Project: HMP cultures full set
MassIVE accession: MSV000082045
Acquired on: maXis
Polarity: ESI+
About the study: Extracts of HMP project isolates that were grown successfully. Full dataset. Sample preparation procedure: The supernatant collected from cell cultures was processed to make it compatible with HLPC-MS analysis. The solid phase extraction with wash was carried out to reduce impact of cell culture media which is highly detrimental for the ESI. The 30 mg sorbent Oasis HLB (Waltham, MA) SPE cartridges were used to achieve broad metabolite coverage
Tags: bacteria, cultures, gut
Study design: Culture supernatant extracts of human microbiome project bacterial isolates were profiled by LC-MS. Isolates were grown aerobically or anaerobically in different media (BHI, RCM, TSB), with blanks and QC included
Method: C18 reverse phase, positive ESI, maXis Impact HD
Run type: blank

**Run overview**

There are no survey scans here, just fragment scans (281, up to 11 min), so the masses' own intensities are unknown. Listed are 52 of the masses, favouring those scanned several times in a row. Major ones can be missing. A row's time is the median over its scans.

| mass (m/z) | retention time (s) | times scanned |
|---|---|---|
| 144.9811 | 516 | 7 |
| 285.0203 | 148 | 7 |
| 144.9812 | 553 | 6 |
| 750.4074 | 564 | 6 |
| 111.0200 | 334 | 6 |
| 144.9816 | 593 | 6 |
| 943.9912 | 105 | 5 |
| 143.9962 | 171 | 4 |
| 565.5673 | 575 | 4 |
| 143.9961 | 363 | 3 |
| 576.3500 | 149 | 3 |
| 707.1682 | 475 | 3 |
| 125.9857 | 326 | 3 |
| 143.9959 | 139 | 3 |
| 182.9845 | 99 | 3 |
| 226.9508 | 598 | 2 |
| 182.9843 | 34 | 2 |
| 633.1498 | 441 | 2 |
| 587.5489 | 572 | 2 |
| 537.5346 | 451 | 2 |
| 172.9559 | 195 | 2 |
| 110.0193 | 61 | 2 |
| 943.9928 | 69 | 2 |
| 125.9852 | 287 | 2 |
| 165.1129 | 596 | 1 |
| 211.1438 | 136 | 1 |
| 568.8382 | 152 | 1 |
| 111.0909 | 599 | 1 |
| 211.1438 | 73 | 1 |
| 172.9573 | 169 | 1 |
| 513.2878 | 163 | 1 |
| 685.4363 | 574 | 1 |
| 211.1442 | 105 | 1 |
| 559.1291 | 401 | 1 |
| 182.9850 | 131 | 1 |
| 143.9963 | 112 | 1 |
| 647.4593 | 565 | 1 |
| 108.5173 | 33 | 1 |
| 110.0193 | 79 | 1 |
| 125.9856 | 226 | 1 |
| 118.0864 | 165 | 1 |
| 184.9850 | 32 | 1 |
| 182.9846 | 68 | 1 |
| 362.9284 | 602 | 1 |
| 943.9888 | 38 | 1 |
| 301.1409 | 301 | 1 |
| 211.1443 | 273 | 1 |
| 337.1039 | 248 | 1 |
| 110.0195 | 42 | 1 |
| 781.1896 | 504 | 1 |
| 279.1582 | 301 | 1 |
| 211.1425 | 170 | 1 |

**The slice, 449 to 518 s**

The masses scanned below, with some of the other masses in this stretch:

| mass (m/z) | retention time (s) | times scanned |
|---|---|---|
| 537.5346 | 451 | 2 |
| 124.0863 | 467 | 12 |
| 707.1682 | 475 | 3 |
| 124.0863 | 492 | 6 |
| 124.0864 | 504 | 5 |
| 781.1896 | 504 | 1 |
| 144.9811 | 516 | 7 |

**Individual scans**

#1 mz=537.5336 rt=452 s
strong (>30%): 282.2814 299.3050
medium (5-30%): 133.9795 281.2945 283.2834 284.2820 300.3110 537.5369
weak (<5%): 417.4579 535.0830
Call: Ion formula C34H69N2O2+; adduct and structure open. This scan alone may not settle the call.

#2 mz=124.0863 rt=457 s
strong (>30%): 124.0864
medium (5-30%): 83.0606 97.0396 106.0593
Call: Best ion formula, uncertain: C6H10N3+.

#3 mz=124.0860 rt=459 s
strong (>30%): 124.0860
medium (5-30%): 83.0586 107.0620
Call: Ion formula C6H10N3+; adduct and structure open. This scan alone may not settle the call.

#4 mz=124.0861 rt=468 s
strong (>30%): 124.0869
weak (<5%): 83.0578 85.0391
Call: Ion formula C6H10N3+; adduct and structure open. This scan alone may not settle the call.

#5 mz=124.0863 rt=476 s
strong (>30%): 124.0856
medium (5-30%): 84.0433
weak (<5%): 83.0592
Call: Ion formula C6H10N3+; adduct and structure open. This scan alone may not settle the call.

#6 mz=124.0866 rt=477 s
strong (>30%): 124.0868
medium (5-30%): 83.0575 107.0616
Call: Best ion formula, uncertain: C6H10N3+. This scan alone may not settle the call.

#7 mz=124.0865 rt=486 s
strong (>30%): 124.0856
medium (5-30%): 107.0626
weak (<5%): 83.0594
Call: Ion formula C6H10N3+; adduct and structure open. This scan alone may not settle the call.

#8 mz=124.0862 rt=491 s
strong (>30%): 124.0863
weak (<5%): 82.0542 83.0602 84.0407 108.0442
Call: Best ion formula, uncertain: C6H10N3+.

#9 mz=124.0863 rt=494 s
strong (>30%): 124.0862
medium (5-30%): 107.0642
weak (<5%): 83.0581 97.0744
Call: Ion formula C6H10N3+; adduct and structure open. This scan alone may not settle the call.

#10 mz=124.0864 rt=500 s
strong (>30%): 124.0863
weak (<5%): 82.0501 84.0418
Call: Ion formula C6H10N3+; adduct and structure open. This scan alone may not settle the call.

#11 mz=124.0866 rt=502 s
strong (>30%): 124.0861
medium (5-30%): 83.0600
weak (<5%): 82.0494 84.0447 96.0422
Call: Ion formula C6H10N3+; adduct and structure open.

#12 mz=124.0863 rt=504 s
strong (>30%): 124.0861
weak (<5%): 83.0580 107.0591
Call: Ion formula C6H10N3+; adduct and structure open. This scan alone may not settle the call.

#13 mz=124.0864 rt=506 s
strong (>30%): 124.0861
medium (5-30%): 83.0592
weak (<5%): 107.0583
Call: Ion formula C6H10N3+; adduct and structure open. This scan alone may not settle the call.
Annotated peaks:
124.0861 precursor
83.0592 C4H7N2+

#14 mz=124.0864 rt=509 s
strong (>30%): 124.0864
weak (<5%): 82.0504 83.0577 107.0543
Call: Best ion formula, uncertain: C6H10N3+.

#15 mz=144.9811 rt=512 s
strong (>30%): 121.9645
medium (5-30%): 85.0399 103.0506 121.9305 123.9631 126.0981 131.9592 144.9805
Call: Reads as inorganic or metal-containing ion.

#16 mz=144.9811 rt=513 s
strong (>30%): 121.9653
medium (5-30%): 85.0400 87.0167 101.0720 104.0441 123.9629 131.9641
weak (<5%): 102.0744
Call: Best ion formula, uncertain: C2H7ClO3P+. This scan alone may not settle the call. Some main peaks are unassigned, so the spectrum may be mixed.

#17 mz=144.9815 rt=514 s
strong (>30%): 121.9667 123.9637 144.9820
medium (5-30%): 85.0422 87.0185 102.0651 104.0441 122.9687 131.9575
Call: Best ion formula, uncertain: C2H7ClO3P+. This scan alone may not settle the call. Some main peaks are unassigned, so the spectrum may be mixed.

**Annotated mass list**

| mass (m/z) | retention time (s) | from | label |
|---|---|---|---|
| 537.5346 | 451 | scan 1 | probably C34H69N2O2+ |
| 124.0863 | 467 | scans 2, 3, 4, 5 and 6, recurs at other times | tentatively C6H10N3+ (perhaps background, or a peak's tail) |
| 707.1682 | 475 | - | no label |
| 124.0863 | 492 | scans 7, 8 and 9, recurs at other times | probably C6H10N3+ (perhaps background, or a peak's tail) |
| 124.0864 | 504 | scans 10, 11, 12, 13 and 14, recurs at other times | probably C6H10N3+ (perhaps background, or a peak's tail) |
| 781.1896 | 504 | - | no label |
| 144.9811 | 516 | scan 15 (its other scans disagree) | probably an inorganic or metal-containing ion |